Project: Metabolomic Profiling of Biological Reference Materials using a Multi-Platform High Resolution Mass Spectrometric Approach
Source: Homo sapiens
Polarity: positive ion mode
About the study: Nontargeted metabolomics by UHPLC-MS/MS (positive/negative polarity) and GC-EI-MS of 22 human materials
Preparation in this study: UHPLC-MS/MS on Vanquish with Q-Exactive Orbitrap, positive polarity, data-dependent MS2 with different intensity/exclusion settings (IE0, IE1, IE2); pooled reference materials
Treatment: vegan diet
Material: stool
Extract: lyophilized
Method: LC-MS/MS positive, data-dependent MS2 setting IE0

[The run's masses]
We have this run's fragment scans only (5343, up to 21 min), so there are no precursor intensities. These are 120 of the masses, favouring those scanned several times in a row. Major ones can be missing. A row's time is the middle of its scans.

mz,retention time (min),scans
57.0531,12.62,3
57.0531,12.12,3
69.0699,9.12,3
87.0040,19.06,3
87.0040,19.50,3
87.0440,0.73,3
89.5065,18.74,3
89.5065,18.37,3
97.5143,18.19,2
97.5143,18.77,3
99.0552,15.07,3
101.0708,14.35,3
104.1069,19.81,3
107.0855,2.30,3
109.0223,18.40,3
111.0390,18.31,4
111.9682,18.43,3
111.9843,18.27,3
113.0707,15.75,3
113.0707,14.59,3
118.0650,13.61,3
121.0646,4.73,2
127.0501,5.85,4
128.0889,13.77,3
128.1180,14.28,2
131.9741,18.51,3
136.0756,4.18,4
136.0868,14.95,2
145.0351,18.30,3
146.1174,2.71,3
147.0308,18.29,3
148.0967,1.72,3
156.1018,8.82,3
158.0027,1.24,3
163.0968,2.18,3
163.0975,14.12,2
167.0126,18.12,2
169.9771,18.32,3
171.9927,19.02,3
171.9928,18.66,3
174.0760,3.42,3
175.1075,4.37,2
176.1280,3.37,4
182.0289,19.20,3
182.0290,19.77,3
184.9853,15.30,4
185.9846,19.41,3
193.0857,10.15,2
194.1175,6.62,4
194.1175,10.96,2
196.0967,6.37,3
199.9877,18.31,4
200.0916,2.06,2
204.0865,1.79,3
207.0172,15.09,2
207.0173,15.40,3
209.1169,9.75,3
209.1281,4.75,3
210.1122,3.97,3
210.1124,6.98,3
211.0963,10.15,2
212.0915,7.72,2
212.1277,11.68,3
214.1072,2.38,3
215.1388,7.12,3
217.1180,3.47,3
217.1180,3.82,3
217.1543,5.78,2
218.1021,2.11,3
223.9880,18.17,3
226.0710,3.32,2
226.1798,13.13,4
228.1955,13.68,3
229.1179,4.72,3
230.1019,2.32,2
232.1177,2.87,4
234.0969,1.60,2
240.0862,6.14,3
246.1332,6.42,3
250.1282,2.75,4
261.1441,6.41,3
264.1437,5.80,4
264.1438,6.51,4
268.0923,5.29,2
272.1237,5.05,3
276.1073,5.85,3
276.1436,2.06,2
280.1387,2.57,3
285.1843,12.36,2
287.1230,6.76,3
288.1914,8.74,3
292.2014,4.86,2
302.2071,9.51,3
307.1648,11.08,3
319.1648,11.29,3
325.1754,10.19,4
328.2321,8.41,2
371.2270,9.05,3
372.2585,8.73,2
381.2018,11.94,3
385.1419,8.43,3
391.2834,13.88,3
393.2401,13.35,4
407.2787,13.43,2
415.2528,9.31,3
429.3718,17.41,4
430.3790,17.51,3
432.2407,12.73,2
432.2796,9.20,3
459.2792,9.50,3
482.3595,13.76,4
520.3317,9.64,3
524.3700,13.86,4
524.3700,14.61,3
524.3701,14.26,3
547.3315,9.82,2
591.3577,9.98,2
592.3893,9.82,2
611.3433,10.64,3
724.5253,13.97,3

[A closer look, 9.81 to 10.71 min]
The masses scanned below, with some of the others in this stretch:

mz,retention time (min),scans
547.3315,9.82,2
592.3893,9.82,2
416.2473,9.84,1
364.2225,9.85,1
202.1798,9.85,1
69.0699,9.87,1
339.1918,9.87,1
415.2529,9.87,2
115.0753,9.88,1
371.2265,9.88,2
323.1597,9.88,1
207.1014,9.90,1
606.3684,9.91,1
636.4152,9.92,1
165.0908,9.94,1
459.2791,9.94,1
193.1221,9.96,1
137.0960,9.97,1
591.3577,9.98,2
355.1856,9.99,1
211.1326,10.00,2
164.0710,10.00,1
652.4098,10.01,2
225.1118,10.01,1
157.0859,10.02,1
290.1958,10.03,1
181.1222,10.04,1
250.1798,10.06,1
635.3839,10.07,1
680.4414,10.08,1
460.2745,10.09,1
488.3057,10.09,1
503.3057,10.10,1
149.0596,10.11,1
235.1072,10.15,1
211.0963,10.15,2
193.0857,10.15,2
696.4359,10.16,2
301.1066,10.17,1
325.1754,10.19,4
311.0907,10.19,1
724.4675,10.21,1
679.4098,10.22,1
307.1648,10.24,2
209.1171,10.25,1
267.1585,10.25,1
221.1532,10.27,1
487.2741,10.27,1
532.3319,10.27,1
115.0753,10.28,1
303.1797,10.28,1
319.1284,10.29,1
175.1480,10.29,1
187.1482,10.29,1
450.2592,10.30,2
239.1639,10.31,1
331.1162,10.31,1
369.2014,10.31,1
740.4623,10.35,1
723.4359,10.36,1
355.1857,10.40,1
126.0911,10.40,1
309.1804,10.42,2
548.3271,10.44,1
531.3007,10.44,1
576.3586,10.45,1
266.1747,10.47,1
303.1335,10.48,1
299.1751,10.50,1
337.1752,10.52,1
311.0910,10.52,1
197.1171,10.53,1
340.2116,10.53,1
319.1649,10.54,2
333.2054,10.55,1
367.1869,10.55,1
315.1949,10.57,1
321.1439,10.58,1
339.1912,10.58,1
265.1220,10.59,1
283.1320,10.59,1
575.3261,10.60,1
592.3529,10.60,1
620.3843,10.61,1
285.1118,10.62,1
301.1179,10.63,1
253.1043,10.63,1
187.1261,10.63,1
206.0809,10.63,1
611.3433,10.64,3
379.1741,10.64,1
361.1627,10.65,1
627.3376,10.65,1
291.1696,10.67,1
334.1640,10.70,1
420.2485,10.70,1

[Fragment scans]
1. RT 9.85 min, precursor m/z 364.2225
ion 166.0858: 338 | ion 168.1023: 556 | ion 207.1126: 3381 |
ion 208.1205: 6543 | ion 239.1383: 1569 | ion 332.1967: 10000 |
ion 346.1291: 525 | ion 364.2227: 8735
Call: Likely formula C19H29N3O4 ([M+H]+, ion C19H30N3O4+). Estimated probability 0.80.
Peaks: m/z 168.1023 C9H14NO2+; m/z 207.1126 C11H15N2O2+; m/z 208.1205 C11H16N2O2+•; m/z 239.1383 C12H19N2O3+; m/z 332.1967 C18H26N3O3+ (CH4O lost); m/z 364.2227 C19H30N3O4+ (precursor)

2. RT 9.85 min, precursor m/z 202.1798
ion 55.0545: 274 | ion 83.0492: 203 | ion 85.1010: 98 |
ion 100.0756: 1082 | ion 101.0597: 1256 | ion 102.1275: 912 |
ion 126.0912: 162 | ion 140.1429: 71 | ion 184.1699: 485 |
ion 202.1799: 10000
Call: Tentatively 5-(hexylamino)pentanoic acid, CCCCCCNCCCCC(=O)O (C11H23NO2, [M+H]+). Estimated probability 0.70. Likely class: Fatty Acyls.
Peaks: m/z 55.0545 C4H7+; m/z 83.0492 C5H7O+; m/z 85.1010 C6H13+; m/z 100.0756 C5H10NO+; m/z 101.0597 C5H9O2+; m/z 102.1275 C6H16N+; m/z 140.1429 C9H18N+ (C2H6O2 lost); m/z 184.1699 C11H22NO+ (H2O lost); m/z 202.1799 C11H24NO2+ (precursor)
Candidates for C11H23NO2 [M+H]+, with the chance of each: 5-(hexylamino)pentanoic acid, CCCCCCNCCCCC(=O)O: 70%; something else: 30%

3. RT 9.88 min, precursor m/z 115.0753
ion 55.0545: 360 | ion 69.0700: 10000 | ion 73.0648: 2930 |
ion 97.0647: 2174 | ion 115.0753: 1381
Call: Likely formula C6H10O2 ([M+H]+, ion C6H11O2+). Estimated probability 0.95. Likely class: Lactones.
Peaks: m/z 69.0700 C5H9+ (CH2O2 lost); m/z 73.0648 C4H9O+ (C2H2O lost); m/z 97.0647 C6H9O+ (H2O lost); m/z 115.0753 C6H11O2+ (precursor)

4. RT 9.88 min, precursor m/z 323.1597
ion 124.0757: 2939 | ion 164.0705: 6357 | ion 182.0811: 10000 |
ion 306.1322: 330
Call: Ion formula probably C16H23N2O5+. Estimated probability 0.51.
Peaks: m/z 124.0757 C7H10NO+; m/z 164.0705 C9H10NO2+; m/z 182.0811 C9H12NO3+

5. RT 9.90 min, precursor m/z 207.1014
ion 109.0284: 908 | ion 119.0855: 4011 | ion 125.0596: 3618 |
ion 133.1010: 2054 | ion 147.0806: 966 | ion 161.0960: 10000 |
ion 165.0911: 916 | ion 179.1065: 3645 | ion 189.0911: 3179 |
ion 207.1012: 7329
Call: Composition C12H15O3+; not identified further. Estimated probability 1.00.
Peaks: m/z 109.0284 C6H5O2+ (C6H10O lost); m/z 119.0855 C9H11+ (C3H4O3 lost); m/z 125.0596 C7H9O2+ (C5H6O lost); m/z 133.1010 C10H13+ (C2H2O3 lost); m/z 147.0806 C10H11O+ (C2H4O2 lost); m/z 161.0960 C11H13O+ (CH2O2 lost); m/z 165.0911 C10H13O2+ (C2H2O lost); m/z 179.1065 C11H15O2+ (CO lost); m/z 189.0911 C12H13O2+ (H2O lost); m/z 207.1012 C12H15O3+ (precursor)

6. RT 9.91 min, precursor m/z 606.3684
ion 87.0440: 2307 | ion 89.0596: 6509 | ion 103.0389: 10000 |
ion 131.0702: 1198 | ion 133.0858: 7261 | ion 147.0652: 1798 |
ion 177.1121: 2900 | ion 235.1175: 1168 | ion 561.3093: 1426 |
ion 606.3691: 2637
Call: Likely formula C26H52O14 ([M+NH4]+, ion C26H56NO14+). Estimated probability 0.99.
Peaks: m/z 87.0440 C4H7O2+; m/z 89.0596 C4H9O2+; m/z 103.0389 C4H7O3+; m/z 131.0702 C6H11O3+; m/z 133.0858 C6H13O3+; m/z 147.0652 C6H11O4+; m/z 177.1121 C8H17O4+; m/z 235.1175 C10H19O6+; m/z 561.3093 C24H49O14+ (C2H7N lost); m/z 606.3691 C26H56NO14+ (precursor)
Candidates for C26H52O14 [M+NH4]+, with the chance of each: CCOC(=O)COCCOCCOCCOCCOCCOCCOCCOCCOCCOCCOCCO (in silico): 11%; COC(=O)CCOCCOCCOCCOCCOCCOCCOCCOCCOCCOCCOCCO: 6%; something else: 83%

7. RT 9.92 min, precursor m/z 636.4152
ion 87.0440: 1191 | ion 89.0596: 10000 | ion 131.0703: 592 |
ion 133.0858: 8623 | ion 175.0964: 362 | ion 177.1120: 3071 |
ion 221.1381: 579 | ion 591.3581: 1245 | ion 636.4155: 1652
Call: Likely formula C28H58O14 ([M+NH4]+, ion C28H62NO14+). Estimated probability 0.94.
Peaks: m/z 87.0440 C4H7O2+; m/z 89.0596 C4H9O2+; m/z 131.0703 C6H11O3+; m/z 133.0858 C6H13O3+; m/z 177.1120 C8H17O4+; m/z 221.1381 C10H21O5+; m/z 591.3581 C26H55O14+ (C2H7N lost); m/z 636.4155 C28H62NO14+ (precursor)
Candidates for C28H58O14 [M+NH4]+, with the chance of each: CCOCCOCCOCCOCCOCCOCCOCCOCCOCCOCCOCCOCCOCCO: 19%; OCCOCCOCCOCCOCCOCCOCCCCOCCOCCOCCOCCOCCOCCO (in silico): 13%; something else: 68%

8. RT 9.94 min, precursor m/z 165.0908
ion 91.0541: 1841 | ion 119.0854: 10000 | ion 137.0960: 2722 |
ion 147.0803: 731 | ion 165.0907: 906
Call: Composition C10H13O2+; not identified further. Estimated probability 1.00.
Peaks: m/z 91.0541 C7H7+ (C3H6O2 lost); m/z 119.0854 C9H11+ (CH2O2 lost); m/z 137.0960 C9H13O+ (CO lost); m/z 147.0803 C10H11O+ (H2O lost); m/z 165.0907 C10H13O2+ (precursor)

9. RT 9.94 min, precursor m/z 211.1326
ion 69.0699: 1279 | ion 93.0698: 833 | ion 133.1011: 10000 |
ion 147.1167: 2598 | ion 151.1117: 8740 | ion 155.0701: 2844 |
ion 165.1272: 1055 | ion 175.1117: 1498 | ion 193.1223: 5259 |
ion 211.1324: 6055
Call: Level 2: Jasmonic acid | C12H18O3 | [M+H]+ | CCC=CCC1C(=O)CCC1CC(=O)O. (Fatty Acyls).
Peaks: m/z 69.0699 C5H9+ (piece *CC=CCC); m/z 93.0698 C7H9+; m/z 133.1011 C10H13+ (C2H6O3 lost); m/z 147.1167 C11H15+ (CH2O2 + H2O lost); m/z 151.1117 C10H15O+ (piece *C1CCC(=O)C1CC=CCC); m/z 155.0701 C8H11O3+ (piece *CC1C(=O)CCC1CC(=O)O); m/z 165.1272 C11H17O+ (CH2O2 lost); m/z 175.1117 C12H15O+ (2 H2O lost); m/z 193.1223 C12H17O2+ (H2O lost); m/z 211.1324 C12H19O3+ (precursor)

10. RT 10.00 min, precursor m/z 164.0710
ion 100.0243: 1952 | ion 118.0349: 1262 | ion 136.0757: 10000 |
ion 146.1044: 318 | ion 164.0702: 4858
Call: Ion formula probably C9H10NO2+. This scan alone may not settle the call. Estimated probability 0.80.
Peaks: m/z 136.0757 C8H10NO+ (CO lost); m/z 164.0702 C9H10NO2+ (precursor)

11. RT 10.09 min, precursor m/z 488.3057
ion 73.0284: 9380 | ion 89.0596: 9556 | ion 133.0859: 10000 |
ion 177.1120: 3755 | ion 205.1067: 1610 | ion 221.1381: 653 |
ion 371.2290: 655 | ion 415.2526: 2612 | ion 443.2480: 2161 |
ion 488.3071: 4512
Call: Likely formula C21H42O11 ([M+NH4]+, ion C21H46NO11+). Estimated probability 0.71.
Peaks: m/z 73.0284 C3H5O2+; m/z 89.0596 C4H9O2+; m/z 133.0859 C6H13O3+; m/z 177.1120 C8H17O4+; m/z 205.1067 C9H17O5+; m/z 221.1381 C10H21O5+; m/z 415.2526 C18H39O10+ (C3H7NO lost); m/z 443.2480 C19H39O11+ (C2H7N lost); m/z 488.3071 C21H46NO11+ (precursor)
Candidates, with the chance of each: CCOC(=O)CCOCCOCCOCCOCCOCCOCCOCCOCCO as [M+NH4]+: 27%; OCCOCCOCCOCCOCCOCCOCCOCCOCCOCC1CO1 as [M+NH4]+: 7%; NCOCCOCCOCCOCCOCCOCCOCCOCCOCCOCCO as [M+H]+: 3%; O=CCCOCCOCCOCCOCCOCCOCCOCCOCCOCCO as [M+NH4]+ (in silico): 3%; something else: 60%

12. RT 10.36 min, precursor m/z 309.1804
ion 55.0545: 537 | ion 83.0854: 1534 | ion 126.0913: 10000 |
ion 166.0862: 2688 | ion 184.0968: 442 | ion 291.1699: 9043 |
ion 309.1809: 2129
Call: C16H25N2O4+ fits the precursor's mass; [M+H]+ of C16H24N2O4. Structure not assigned.
Peaks: m/z 55.0545 C4H7+; m/z 83.0854 C6H11+; m/z 126.0913 C7H12NO+; m/z 166.0862 C9H12NO2+; m/z 184.0968 C9H14NO3+; m/z 291.1699 C16H23N2O3+ (H2O lost); m/z 309.1809 C16H25N2O4+ (precursor)

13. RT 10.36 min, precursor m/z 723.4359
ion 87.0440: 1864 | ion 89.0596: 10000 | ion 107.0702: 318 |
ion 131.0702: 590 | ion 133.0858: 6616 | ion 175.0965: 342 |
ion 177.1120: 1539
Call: Best structure, with high confidence: HO-PEG16-OH, OCCOCCOCCOCCOCCOCCOCCOCCOCCOCCOCCOCCOCCOCCOCCOCCO (C32H66O17, [M+H]+). Estimated probability 0.95. Likely class: Organooxygen compounds.
Peaks: m/z 87.0440 C4H7O2+; m/z 89.0596 C4H9O2+ (piece *CCOCCO); m/z 131.0702 C6H11O3+; m/z 133.0858 C6H13O3+ (piece *CCOCCOCCO); m/z 177.1120 C8H17O4+ (piece *CCOCCOCCOCCO)
Candidates for C32H66O17 [M+H]+, with the chance of each: HO-PEG16-OH, OCCOCCOCCOCCOCCOCCOCCOCCOCCOCCOCCOCCOCCOCCOCCOCCO: 95%; something else: 5%

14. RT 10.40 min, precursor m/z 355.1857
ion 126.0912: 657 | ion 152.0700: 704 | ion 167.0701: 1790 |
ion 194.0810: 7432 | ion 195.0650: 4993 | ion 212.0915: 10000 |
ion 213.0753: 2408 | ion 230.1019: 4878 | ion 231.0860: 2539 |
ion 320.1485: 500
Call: Ion formula probably C17H27N2O6+. Estimated probability 0.70.
Peaks: m/z 126.0912 C7H12NO+; m/z 152.0700 C8H10NO2+; m/z 167.0701 C9H11O3+; m/z 194.0810 C10H12NO3+; m/z 195.0650 C10H11O4+; m/z 212.0915 C10H14NO4+; m/z 213.0753 C10H13O5+; m/z 230.1019 C10H16NO5+; m/z 231.0860 C10H15O6+; m/z 320.1485 C17H22NO5+ (H2O + NH3 lost)

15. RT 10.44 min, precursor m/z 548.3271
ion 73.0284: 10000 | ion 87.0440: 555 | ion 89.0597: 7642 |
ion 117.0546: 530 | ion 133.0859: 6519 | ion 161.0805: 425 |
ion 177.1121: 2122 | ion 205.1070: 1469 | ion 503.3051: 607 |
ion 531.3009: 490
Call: Likely formula C23H46O13 ([M+NH4]+, ion C23H50NO13+). Estimated probability 0.88. Likely class: Carboxylic acids and derivatives.
Peaks: m/z 73.0284 C3H5O2+; m/z 87.0440 C4H7O2+; m/z 89.0597 C4H9O2+; m/z 117.0546 C5H9O3+; m/z 133.0859 C6H13O3+; m/z 161.0805 C7H13O4+; m/z 177.1121 C8H17O4+; m/z 205.1070 C9H17O5+; m/z 503.3051 C22H47O12+ (CH3NO lost); m/z 531.3009 C23H47O13+ (NH3 lost)
Candidates for C23H46O13 [M+NH4]+, with the chance of each: O=COCCOCCOCCOCCOCCOCCOCCOCCOCCOCCOCCO (in silico): 20%; something else: 80%

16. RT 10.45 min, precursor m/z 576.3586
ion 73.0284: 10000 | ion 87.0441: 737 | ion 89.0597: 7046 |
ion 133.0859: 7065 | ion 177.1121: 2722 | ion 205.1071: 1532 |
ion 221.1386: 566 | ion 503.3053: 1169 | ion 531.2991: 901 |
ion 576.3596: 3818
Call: Ion formula probably C25H54NO13+. Estimated probability 0.73.
Peaks: m/z 73.0284 C3H5O2+; m/z 87.0441 C4H7O2+; m/z 89.0597 C4H9O2+; m/z 133.0859 C6H13O3+; m/z 177.1121 C8H17O4+; m/z 205.1071 C9H17O5+; m/z 221.1386 C10H21O5+; m/z 503.3053 C22H47O12+ (C3H7NO lost); m/z 531.2991 C23H47O13+ (C2H7N lost); m/z 576.3596 C25H54NO13+ (precursor)
Candidates for C25H50O13 [M+NH4]+, with the chance of each: CCOC(=O)CCOCCOCCOCCOCCOCCOCCOCCOCCOCCOCCO: 24%; OCCOCCOCCOCCOCCOCCOCCOCCOCCOCCOCCOCC1CO1: 17%; something else: 59%

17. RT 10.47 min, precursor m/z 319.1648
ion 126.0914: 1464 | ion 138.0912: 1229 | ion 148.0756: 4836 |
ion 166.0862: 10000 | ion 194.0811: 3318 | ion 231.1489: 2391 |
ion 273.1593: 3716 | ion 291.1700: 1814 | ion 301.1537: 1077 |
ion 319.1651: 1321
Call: Composition C17H23N2O4+; not identified further. Estimated probability 1.00.
Peaks: m/z 126.0914 C7H12NO+; m/z 138.0912 C8H12NO+; m/z 148.0756 C9H10NO+; m/z 166.0862 C9H12NO2+; m/z 194.0811 C10H12NO3+; m/z 231.1489 C14H19N2O+ (C3H4O3 lost); m/z 273.1593 C16H21N2O2+ (CH2O2 lost); m/z 291.1700 C16H23N2O3+ (CO lost); m/z 301.1537 C17H21N2O3+ (H2O lost); m/z 319.1651 C17H23N2O4+ (precursor)

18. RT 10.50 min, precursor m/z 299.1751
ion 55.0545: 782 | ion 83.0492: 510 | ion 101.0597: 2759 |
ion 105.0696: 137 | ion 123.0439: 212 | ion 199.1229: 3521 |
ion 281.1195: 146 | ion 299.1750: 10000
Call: The ion is best explained as C18H23N2O2+.
Peaks: m/z 55.0545 C4H7+; m/z 83.0492 C5H7O+; m/z 101.0597 C5H9O2+; m/z 123.0439 C7H7O2+; m/z 199.1229 C13H15N2+; m/z 299.1750 C18H23N2O2+ (precursor)

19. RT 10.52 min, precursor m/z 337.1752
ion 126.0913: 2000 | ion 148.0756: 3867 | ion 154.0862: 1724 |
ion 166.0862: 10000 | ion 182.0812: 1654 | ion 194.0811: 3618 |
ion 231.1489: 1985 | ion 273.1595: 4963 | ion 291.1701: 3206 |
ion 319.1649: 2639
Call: Likely formula C17H24N2O5 ([M+H]+, ion C17H25N2O5+). Estimated probability 0.84.
Peaks: m/z 126.0913 C7H12NO+; m/z 148.0756 C9H10NO+; m/z 154.0862 C8H12NO2+; m/z 166.0862 C9H12NO2+; m/z 182.0812 C9H12NO3+; m/z 194.0811 C10H12NO3+; m/z 231.1489 C14H19N2O+; m/z 273.1595 C16H21N2O2+ (CH2O2 + H2O lost); m/z 291.1701 C16H23N2O3+ (CH2O2 lost); m/z 319.1649 C17H23N2O4+ (H2O lost)

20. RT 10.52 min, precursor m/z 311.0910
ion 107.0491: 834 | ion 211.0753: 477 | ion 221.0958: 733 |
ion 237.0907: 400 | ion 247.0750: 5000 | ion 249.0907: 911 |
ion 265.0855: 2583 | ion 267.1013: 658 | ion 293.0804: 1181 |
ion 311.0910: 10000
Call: Composition C18H15O5+; not identified further. Estimated probability 1.00.
Peaks: m/z 107.0491 C7H7O+; m/z 211.0753 C14H11O2+; m/z 221.0958 C16H13O+ (C2H2O4 lost); m/z 237.0907 C16H13O2+ (C2H2O3 lost); m/z 247.0750 C17H11O2+ (CH2O2 + H2O lost); m/z 249.0907 C17H13O2+ (CH2O3 lost); m/z 265.0855 C17H13O3+ (CH2O2 lost); m/z 267.1013 C17H15O3+ (CO2 lost); m/z 293.0804 C18H13O4+ (H2O lost); m/z 311.0910 C18H15O5+ (precursor)

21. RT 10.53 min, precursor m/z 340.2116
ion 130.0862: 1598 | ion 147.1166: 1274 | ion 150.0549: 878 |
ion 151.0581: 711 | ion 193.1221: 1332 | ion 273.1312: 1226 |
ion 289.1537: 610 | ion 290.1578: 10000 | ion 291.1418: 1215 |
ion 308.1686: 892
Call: Likely formula C18H29NO5 ([M+H]+, ion C18H30NO5+). Much of the strong signal is not assigned to this ion.

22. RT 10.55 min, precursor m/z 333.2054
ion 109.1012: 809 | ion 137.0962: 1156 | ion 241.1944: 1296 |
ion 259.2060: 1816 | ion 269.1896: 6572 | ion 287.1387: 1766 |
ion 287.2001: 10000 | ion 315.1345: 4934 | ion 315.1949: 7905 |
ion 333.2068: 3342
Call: Likely formula C20H28O4 ([M+H]+, ion C20H29O4+). Estimated probability 0.86.
Peaks: m/z 109.1012 C8H13+; m/z 137.0962 C9H13O+; m/z 241.1944 C18H25+ (C2H4O4 lost); m/z 259.2060 C18H27O+ (C2H2O3 lost); m/z 269.1896 C19H25O+ (CH2O2 + H2O lost); m/z 287.2001 C19H27O2+ (CH2O2 lost); m/z 315.1949 C20H27O3+ (H2O lost); m/z 333.2068 C20H29O4+ (precursor)
Candidates for C20H28O4 [M+H]+, with the chance of each: Marrubiin, CC1CC2OC(=O)C3(C)CCCC(C)(C23)C1(O)CCc1ccoc1: 39%; CC12CCC3C(CC1=O)(C2)C(=O)CC1C(C)(C(=O)O)CCCC13C: 11%; C=C1C(=O)C23CCC4C(C)(C(=O)O)CCCC4(C)C2CCC1(O)C3: 6%; C=C1C2CC(=O)C3C4(C)CCCC(C)(C(=O)O)C4CCC3(C2)C1O: 3%; something else: 41%

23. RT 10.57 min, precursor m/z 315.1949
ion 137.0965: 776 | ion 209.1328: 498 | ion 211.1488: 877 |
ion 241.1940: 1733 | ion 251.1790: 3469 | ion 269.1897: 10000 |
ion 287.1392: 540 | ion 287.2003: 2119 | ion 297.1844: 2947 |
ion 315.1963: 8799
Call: Elutes with scan 22, and the two masses fit one molecule, C20H28O4, as [M+H]+ there and [M+H-H2O]+ here. So this ion is probably C20H27O3+.
Peaks: m/z 137.0965 C9H13O+; m/z 209.1328 C16H17+; m/z 211.1488 C16H19+; m/z 241.1940 C18H25+ (C2H2O3 lost); m/z 251.1790 C19H23+ (CH2O2 + H2O lost); m/z 269.1897 C19H25O+ (CH2O2 lost); m/z 287.2003 C19H27O2+ (CO lost); m/z 297.1844 C20H25O2+ (H2O lost); m/z 315.1963 C20H27O3+ (precursor)

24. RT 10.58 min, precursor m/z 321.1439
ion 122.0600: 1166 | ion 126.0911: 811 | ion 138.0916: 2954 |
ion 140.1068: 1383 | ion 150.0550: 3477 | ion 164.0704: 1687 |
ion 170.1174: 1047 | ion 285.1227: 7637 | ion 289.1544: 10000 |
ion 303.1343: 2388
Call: Likely formula C16H20N2O5 ([M+H]+, ion C16H21N2O5+). Estimated probability 0.74.
Peaks: m/z 122.0600 C7H8NO+; m/z 126.0911 C7H12NO+; m/z 138.0916 C8H12NO+; m/z 140.1068 C8H14NO+; m/z 150.0550 C8H8NO2+; m/z 164.0704 C9H10NO2+; m/z 170.1174 C9H16NO2+; m/z 285.1227 C16H17N2O3+ (2 H2O lost); m/z 303.1343 C16H19N2O4+ (H2O lost)

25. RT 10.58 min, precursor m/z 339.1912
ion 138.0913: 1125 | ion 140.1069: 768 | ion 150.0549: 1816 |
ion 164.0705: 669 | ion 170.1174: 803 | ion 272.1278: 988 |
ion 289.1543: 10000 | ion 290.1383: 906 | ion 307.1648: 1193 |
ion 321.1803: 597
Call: Ion formula probably C17H27N2O5+. Estimated probability 0.51.
Peaks: m/z 138.0913 C8H12NO+; m/z 140.1069 C8H14NO+; m/z 150.0549 C8H8NO2+; m/z 164.0705 C9H10NO2+; m/z 170.1174 C9H16NO2+; m/z 272.1278 C16H18NO3+; m/z 289.1543 C16H21N2O3+; m/z 290.1383 C16H20NO4+; m/z 307.1648 C16H23N2O4+ (CH4O lost); m/z 321.1803 C17H25N2O4+ (H2O lost)

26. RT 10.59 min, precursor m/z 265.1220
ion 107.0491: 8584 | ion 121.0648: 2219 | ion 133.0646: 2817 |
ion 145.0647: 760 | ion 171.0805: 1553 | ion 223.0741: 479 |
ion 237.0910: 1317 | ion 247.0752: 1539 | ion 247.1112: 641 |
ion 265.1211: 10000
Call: Composition C18H17O2+; not identified further. Estimated probability 1.00.
Peaks: m/z 107.0491 C7H7O+; m/z 121.0648 C8H9O+; m/z 133.0646 C9H9O+; m/z 145.0647 C10H9O+; m/z 171.0805 C12H11O+ (C6H6O lost); m/z 237.0910 C16H13O2+ (C2H4 lost); m/z 247.1112 C18H15O+ (H2O lost); m/z 265.1211 C18H17O2+ (precursor)

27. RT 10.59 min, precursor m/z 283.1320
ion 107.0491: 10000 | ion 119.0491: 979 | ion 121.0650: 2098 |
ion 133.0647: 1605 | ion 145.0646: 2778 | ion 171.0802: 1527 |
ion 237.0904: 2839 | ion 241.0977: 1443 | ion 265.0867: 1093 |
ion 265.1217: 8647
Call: Likely formula C18H18O3 ([M+H]+, ion C18H19O3+). Estimated probability 0.76.
Peaks: m/z 107.0491 C7H7O+; m/z 119.0491 C8H7O+; m/z 121.0650 C8H9O+; m/z 133.0647 C9H9O+; m/z 145.0646 C10H9O+; m/z 171.0802 C12H11O+; m/z 237.0904 C16H13O2+ (C2H6O lost); m/z 265.1217 C18H17O2+ (H2O lost)
Candidates for C18H18O3 [M+H]+, with the chance of each: Oc1ccc(C2Cc3ccc(O)cc3C3COCC23)cc1: 6%; Oc1ccc(C2Oc3ccc(O)cc3C3CCCC32)cc1: 5%; something else: 89%

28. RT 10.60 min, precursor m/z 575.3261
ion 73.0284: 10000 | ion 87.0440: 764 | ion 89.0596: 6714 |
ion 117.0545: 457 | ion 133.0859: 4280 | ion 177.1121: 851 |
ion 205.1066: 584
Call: Composition C25H51O14+; not identified further. Estimated probability 0.95. Likely class: Carboxylic acids and derivatives.
Peaks: m/z 73.0284 C3H5O2+; m/z 87.0440 C4H7O2+; m/z 89.0596 C4H9O2+; m/z 117.0545 C5H9O3+; m/z 133.0859 C6H13O3+; m/z 177.1121 C8H17O4+; m/z 205.1066 C9H17O5+

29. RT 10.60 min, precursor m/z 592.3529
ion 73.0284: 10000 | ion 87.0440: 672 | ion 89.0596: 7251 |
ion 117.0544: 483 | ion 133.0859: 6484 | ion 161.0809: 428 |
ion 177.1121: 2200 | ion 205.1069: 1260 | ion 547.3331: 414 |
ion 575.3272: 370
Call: Likely formula C25H50O14 ([M+NH4]+, ion C25H54NO14+). Estimated probability 0.98.
Peaks: m/z 73.0284 C3H5O2+; m/z 87.0440 C4H7O2+; m/z 89.0596 C4H9O2+; m/z 117.0544 C5H9O3+; m/z 133.0859 C6H13O3+; m/z 161.0809 C7H13O4+; m/z 177.1121 C8H17O4+; m/z 205.1069 C9H17O5+; m/z 547.3331 C24H51O13+ (CH3NO lost)
Candidates for C25H50O14 [M+NH4]+, with the chance of each: O=COCCOCCOCCOCCOCCOCCOCCOCCOCCOCCOCCOCCO (in silico): 19%; COC(=O)COCCOCCOCCOCCOCCOCCOCCOCCOCCOCCOCCO: 5%; O=C(O)CCOCCOCCOCCOCCOCCOCCOCCOCCOCCOCCOCCO: 4%; something else: 72%

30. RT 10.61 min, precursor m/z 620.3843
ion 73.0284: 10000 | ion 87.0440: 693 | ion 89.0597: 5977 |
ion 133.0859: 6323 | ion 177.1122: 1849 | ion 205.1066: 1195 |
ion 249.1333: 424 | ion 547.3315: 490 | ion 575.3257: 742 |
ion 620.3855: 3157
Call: Likely formula C27H54O14 ([M+NH4]+, ion C27H58NO14+). Estimated probability 0.86.
Peaks: m/z 73.0284 C3H5O2+; m/z 87.0440 C4H7O2+; m/z 89.0597 C4H9O2+; m/z 133.0859 C6H13O3+; m/z 177.1122 C8H17O4+; m/z 205.1066 C9H17O5+; m/z 249.1333 C11H21O6+; m/z 547.3315 C24H51O13+ (C3H7NO lost); m/z 575.3257 C25H51O14+ (C2H7N lost); m/z 620.3855 C27H58NO14+ (precursor)
Candidates for C27H54O14 [M+NH4]+, with the chance of each: CCOC(=O)CCOCCOCCOCCOCCOCCOCCOCCOCCOCCOCCOCCO: 33%; OCCOCCOCCOCCOCCOCCOCCOCCOCCOCCOCCOCCOCC1CO1: 16%; something else: 51%

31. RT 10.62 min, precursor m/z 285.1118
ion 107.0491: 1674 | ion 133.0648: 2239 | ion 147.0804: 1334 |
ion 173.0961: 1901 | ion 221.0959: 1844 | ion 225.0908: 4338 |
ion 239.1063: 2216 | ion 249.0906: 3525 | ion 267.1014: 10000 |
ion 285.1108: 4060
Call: Likely formula C17H16O4 ([M+H]+, ion C17H17O4+). Estimated probability 0.85.
Peaks: m/z 107.0491 C7H7O+; m/z 133.0648 C9H9O+; m/z 147.0804 C10H11O+; m/z 173.0961 C12H13O+; m/z 221.0959 C16H13O+ (CH2O2 + H2O lost); m/z 225.0908 C15H13O2+ (C2H4O2 lost); m/z 239.1063 C16H15O2+ (CH2O2 lost); m/z 249.0906 C17H13O2+ (2 H2O lost); m/z 267.1014 C17H15O3+ (H2O lost); m/z 285.1108 C17H17O4+ (precursor)

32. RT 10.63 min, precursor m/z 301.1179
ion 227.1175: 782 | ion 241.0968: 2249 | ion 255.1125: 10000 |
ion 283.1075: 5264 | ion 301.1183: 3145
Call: Likely formula C16H16N2O4 ([M+H]+, ion C16H17N2O4+). Estimated probability 0.86.
Peaks: m/z 227.1175 C14H15N2O+ (C2H2O3 lost); m/z 241.0968 C14H13N2O2+ (C2H4O2 lost); m/z 255.1125 C15H15N2O2+ (CH2O2 lost); m/z 283.1075 C16H15N2O3+ (H2O lost); m/z 301.1183 C16H17N2O4+ (precursor)
Candidates for C16H16N2O4 [M+H]+, with the chance of each: C=CC1=C(C)C(=CC2=C(C)C(=CCC(=O)O)C(=O)N2)NC1=O (in silico): 5%; C=CC1=C(C)C(=O)NC1=CC1=C(C)C(=CCC(=O)O)C(=O)N1 (in silico): 5%; something else: 90%

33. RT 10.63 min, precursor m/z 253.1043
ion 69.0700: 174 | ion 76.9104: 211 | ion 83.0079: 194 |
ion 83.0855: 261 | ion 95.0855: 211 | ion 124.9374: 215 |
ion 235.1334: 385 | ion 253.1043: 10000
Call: Ion formula probably C11H18NaO5+. This ion alone may not settle the call.

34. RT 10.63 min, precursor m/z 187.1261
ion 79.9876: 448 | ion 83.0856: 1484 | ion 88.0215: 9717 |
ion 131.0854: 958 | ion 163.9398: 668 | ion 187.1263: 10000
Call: Likely formula C9H18N2S ([M+H]+, ion C9H19N2S+). Estimated probability 0.92.
Peaks: m/z 83.0856 C6H11+; m/z 88.0215 C3H6NS+ (C6H13N lost); m/z 187.1263 C9H19N2S+ (precursor)
Candidates for C9H18N2S [M+H]+, with the chance of each: N,4-diethyl-4-methyl-1,3-thiazinan-2-imine, CCN=C1NC(C)(CC)CCS1: 4%; 3-(2-methylpropyl)-2,3,6,7-tetrahydro-1,4-thiazepin-5-amine, CC(C)CC1CSCCC(N)=N1: 4%; CSCC(N)=NC1CCCCC1 (in silico): 3%; something else: 89%

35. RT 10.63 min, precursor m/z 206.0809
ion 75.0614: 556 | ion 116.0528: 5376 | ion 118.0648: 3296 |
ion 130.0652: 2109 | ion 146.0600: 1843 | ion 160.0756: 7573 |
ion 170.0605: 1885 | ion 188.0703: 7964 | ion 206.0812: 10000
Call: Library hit: Indolelactic acid; C11H11NO3; [M+H]+; c1cccc2c(CC(O)C(=O)O)c[nH]c12.
Peaks: m/z 118.0648 C8H8N+ (piece *c1c[nH]c2ccccc12); m/z 130.0652 C9H8N+ indolylmethyl (quinolinium); m/z 146.0600 C9H8NO+ (C2H4O2 lost); m/z 160.0756 C10H10NO+ (CH2O2 lost); m/z 170.0605 C11H8NO+ (2 H2O lost); m/z 188.0703 C11H10NO2+ (H2O lost); m/z 206.0812 C11H12NO3+ (precursor)

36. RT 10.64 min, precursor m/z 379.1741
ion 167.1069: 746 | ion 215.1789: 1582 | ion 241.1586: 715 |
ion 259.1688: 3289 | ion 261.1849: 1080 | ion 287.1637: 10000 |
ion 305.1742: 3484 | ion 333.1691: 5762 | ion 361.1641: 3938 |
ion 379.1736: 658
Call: Likely formula C20H26O7 ([M+H]+, ion C20H27O7+). Estimated probability 0.86.
Peaks: m/z 167.1069 C10H15O2+; m/z 215.1789 C16H23+; m/z 241.1586 C17H21O+; m/z 259.1688 C17H23O2+; m/z 261.1849 C17H25O2+; m/z 287.1637 C18H23O3+ (C2H4O4 lost); m/z 305.1742 C18H25O4+ (C2H2O3 lost); m/z 333.1691 C19H25O5+ (CH2O2 lost); m/z 361.1641 C20H25O6+ (H2O lost); m/z 379.1736 C20H27O7+ (precursor)
Candidates for C20H26O7 [M+H]+, with the chance of each: gibberellin A17, C=C1CC23CC1(O)CCC2C1(C(=O)O)CCCC(C)(C(=O)O)C1C3C(=O)O: 8%; Viburspiran, CCCCCC1C2C(=O)OC(=O)C23CCC12C(=O)OC(=O)C2CC(C)C3O: 8%; something else: 84%

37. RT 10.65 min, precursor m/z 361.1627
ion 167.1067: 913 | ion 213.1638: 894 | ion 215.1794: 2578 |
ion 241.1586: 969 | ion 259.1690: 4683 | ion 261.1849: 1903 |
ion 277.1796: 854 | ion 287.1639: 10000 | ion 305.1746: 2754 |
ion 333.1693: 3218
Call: Appears at about the same time as scan 36, and the two masses fit one molecule, C20H26O7, as [M+H]+ there and [M+H-H2O]+ here. So this ion is probably C20H25O6+.
Peaks: m/z 167.1067 C10H15O2+; m/z 213.1638 C16H21+; m/z 215.1794 C16H23+; m/z 241.1586 C17H21O+; m/z 259.1690 C17H23O2+; m/z 261.1849 C17H25O2+ (C3O4 lost); m/z 277.1796 C17H25O3+ (C3O3 lost); m/z 287.1639 C18H23O3+ (C2H2O3 lost); m/z 305.1746 C18H25O4+ (C2O2 lost); m/z 333.1693 C19H25O5+ (CO lost)

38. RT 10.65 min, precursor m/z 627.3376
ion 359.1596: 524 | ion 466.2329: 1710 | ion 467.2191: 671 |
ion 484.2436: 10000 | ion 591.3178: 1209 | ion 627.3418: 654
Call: Likely formula C33H46N4O8 ([M+H]+, ion C33H47N4O8+). Estimated probability 0.79. Likely class: Tetrapyrroles and derivatives.
Peaks: m/z 359.1596 C19H23N2O5+; m/z 466.2329 C26H32N3O5+; m/z 467.2191 C26H31N2O6+; m/z 484.2436 C26H34N3O6+; m/z 591.3178 C33H43N4O6+ (2 H2O lost); m/z 627.3418 C33H47N4O8+ (precursor)

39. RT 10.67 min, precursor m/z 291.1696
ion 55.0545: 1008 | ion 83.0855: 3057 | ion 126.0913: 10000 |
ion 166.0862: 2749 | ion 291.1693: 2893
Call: Ion formula probably C16H23N2O3+. Estimated probability 0.68.
Peaks: m/z 55.0545 C4H7+; m/z 83.0855 C6H11+; m/z 126.0913 C7H12NO+; m/z 166.0862 C9H12NO2+; m/z 291.1693 C16H23N2O3+ (precursor)

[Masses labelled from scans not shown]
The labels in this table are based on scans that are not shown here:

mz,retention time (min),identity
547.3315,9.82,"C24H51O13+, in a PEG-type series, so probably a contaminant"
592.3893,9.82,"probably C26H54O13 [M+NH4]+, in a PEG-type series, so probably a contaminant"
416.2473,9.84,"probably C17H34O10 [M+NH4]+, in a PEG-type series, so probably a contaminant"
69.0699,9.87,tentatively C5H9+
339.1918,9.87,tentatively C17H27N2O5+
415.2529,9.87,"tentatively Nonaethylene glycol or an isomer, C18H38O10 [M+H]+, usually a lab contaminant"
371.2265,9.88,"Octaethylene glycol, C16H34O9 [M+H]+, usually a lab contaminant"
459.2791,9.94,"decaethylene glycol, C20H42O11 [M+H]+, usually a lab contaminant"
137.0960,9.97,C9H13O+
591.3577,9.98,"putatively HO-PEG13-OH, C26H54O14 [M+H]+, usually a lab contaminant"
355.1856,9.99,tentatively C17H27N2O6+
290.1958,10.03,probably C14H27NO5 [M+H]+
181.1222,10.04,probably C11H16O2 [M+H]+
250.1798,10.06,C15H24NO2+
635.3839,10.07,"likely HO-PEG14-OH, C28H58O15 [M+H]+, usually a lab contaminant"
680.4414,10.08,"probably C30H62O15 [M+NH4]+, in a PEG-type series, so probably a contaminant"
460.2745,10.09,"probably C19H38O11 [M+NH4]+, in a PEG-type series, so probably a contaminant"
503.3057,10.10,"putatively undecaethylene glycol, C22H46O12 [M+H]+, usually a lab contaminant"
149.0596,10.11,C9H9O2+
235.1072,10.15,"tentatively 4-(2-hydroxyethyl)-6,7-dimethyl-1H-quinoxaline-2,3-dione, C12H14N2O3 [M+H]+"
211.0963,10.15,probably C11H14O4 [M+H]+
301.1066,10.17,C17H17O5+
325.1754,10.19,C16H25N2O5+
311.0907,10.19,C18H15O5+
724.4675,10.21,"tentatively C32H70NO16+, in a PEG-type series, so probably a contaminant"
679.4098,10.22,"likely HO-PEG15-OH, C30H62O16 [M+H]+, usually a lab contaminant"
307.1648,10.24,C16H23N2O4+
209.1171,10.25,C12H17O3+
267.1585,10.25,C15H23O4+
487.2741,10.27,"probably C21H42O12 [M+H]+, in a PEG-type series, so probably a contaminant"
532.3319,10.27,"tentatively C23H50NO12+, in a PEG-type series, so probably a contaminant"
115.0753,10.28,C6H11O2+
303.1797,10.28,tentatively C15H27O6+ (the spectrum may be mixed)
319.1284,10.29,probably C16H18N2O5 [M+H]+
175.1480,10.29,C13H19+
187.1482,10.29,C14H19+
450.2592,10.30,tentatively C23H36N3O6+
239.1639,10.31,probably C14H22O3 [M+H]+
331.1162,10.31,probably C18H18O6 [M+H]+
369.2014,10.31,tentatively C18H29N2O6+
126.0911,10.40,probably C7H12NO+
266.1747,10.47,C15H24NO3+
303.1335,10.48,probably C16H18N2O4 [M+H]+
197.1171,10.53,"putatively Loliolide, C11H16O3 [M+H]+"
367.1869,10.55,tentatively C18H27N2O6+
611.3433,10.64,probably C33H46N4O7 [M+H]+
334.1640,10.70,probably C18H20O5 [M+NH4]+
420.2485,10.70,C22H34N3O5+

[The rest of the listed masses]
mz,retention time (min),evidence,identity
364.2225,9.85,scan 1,probably C19H29N3O4 [M+H]+
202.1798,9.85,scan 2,"tentatively 5-(hexylamino)pentanoic acid, C11H23NO2 [M+H]+"
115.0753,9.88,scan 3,probably C6H10O2 [M+H]+
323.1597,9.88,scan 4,tentatively C16H23N2O5+
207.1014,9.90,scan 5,C12H15O3+
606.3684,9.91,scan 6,"probably C26H52O14 [M+NH4]+, in a PEG-type series, so probably a contaminant"
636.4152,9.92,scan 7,"probably C28H58O14 [M+NH4]+, in a PEG-type series, so probably a contaminant"
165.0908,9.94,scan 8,C10H13O2+
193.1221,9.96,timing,probably [M+H-H2O]+ of the molecule that gives 211.1326 (putatively Jasmonic acid)
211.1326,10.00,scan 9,"putatively Jasmonic acid, C12H18O3 [M+H]+"
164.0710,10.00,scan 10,tentatively C9H10NO2+
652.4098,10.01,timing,"probably [M+NH4]+ of the molecule that gives 635.3839 (likely HO-PEG14-OH), usually a lab contaminant"
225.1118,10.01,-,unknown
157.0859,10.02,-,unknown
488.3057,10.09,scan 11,"probably C21H42O11 [M+NH4]+, in a PEG-type series, so probably a contaminant"
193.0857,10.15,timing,probably [M+H-H2O]+ of the molecule that gives 211.0963 (C11H14O4)
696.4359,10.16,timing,"probably [M+NH4]+ of the molecule that gives 679.4098 (likely HO-PEG15-OH), usually a lab contaminant"
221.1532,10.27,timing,probably [M+H-H2O]+ of the molecule that gives 239.1639 (C14H22O3)
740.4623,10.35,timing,"probably [M+NH4]+ of the molecule that gives 723.4359 (HO-PEG16-OH), usually a lab contaminant"
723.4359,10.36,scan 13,"HO-PEG16-OH, C32H66O17 [M+H]+, usually a lab contaminant"
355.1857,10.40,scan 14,tentatively C17H27N2O6+
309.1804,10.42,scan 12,probably C16H24N2O4 [M+H]+
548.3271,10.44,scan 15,"probably C23H46O13 [M+NH4]+, in a PEG-type series, so probably a contaminant"
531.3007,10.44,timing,"probably [M+H]+ of the molecule that gives 548.3271 (C23H46O13), in a PEG-type series, so probably a contaminant"
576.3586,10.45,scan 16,"tentatively C25H54NO13+, in a PEG-type series, so probably a contaminant"
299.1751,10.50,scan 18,C18H23N2O2+
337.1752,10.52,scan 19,probably C17H24N2O5 [M+H]+
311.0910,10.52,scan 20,C18H15O5+
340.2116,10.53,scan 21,probably C18H29NO5 [M+H]+ (the spectrum may be mixed)
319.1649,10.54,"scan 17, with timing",probably [M+H-H2O]+ of the molecule that gives 337.1752 (C17H24N2O5)
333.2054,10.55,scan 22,probably C20H28O4 [M+H]+
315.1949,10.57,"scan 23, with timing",probably [M+H-H2O]+ of the molecule that gives 333.2054 (C20H28O4)
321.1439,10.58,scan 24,probably C16H20N2O5 [M+H]+
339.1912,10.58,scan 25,tentatively C17H27N2O5+
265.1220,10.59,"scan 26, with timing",probably [M+H-H2O]+ of the molecule that gives 283.1320 (C18H18O3)
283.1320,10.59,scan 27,probably C18H18O3 [M+H]+
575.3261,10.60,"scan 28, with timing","probably [M+H]+ of the molecule that gives 592.3529 (C25H50O14), in a PEG-type series, so probably a contaminant"
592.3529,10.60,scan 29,"probably C25H50O14 [M+NH4]+, in a PEG-type series, so probably a contaminant"
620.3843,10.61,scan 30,"probably C27H54O14 [M+NH4]+, in a PEG-type series, so probably a contaminant"
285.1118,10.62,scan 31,probably C17H16O4 [M+H]+
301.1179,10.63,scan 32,probably C16H16N2O4 [M+H]+
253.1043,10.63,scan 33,tentatively C11H18NaO5+
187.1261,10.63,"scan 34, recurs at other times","probably C9H18N2S [M+H]+ (perhaps background, or a peak's tail)"
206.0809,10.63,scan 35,"putatively Indolelactic acid, C11H11NO3 [M+H]+"
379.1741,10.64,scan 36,probably C20H26O7 [M+H]+
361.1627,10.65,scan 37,C20H25O6+
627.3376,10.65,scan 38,probably C33H46N4O8 [M+H]+
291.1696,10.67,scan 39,tentatively C16H23N2O3+

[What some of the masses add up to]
- At 10.00 min, 2 masses probably come from one molecule, putatively Jasmonic acid (C12H18O3): 211.1326 [M+H]+ and 193.1221 [M+H-H2O]+.
- At 10.07 min, 2 masses probably come from one molecule, likely HO-PEG14-OH (C28H58O15), usually a lab contaminant: 635.3839 [M+H]+ and 652.4098 [M+NH4]+.
- At 10.15 min, 2 masses probably come from one molecule, C11H14O4: 211.0963 [M+H]+ and 193.0857 [M+H-H2O]+.
- At 10.22 min, 2 masses probably come from one molecule, likely HO-PEG15-OH (C30H62O16), usually a lab contaminant: 679.4098 [M+H]+ and 696.4359 [M+NH4]+.
- At 10.31 min, 2 masses probably come from one molecule, C14H22O3: 239.1639 [M+H]+ and 221.1532 [M+H-H2O]+.
- At 10.36 min, 2 masses probably come from one molecule, HO-PEG16-OH (C32H66O17), usually a lab contaminant: 723.4359 [M+H]+ and 740.4623 [M+NH4]+.
- At 10.44 min, 2 masses probably come from one molecule, C23H46O13, in a PEG-type series, so probably a contaminant: 548.3271 [M+NH4]+ and 531.3007 [M+H]+.
- At 10.52 min, 2 masses probably come from one molecule, C17H24N2O5: 337.1752 [M+H]+ and 319.1649 [M+H-H2O]+.
- At 10.55 min, 2 masses probably come from one molecule, C20H28O4: 333.2054 [M+H]+ and 315.1949 [M+H-H2O]+.
- At 10.59 min, 2 masses probably come from one molecule, C18H18O3: 283.1320 [M+H]+ and 265.1220 [M+H-H2O]+.
- At 10.60 min, 2 masses probably come from one molecule, C25H50O14, in a PEG-type series, so probably a contaminant: 592.3529 [M+NH4]+ and 575.3261 [M+H]+.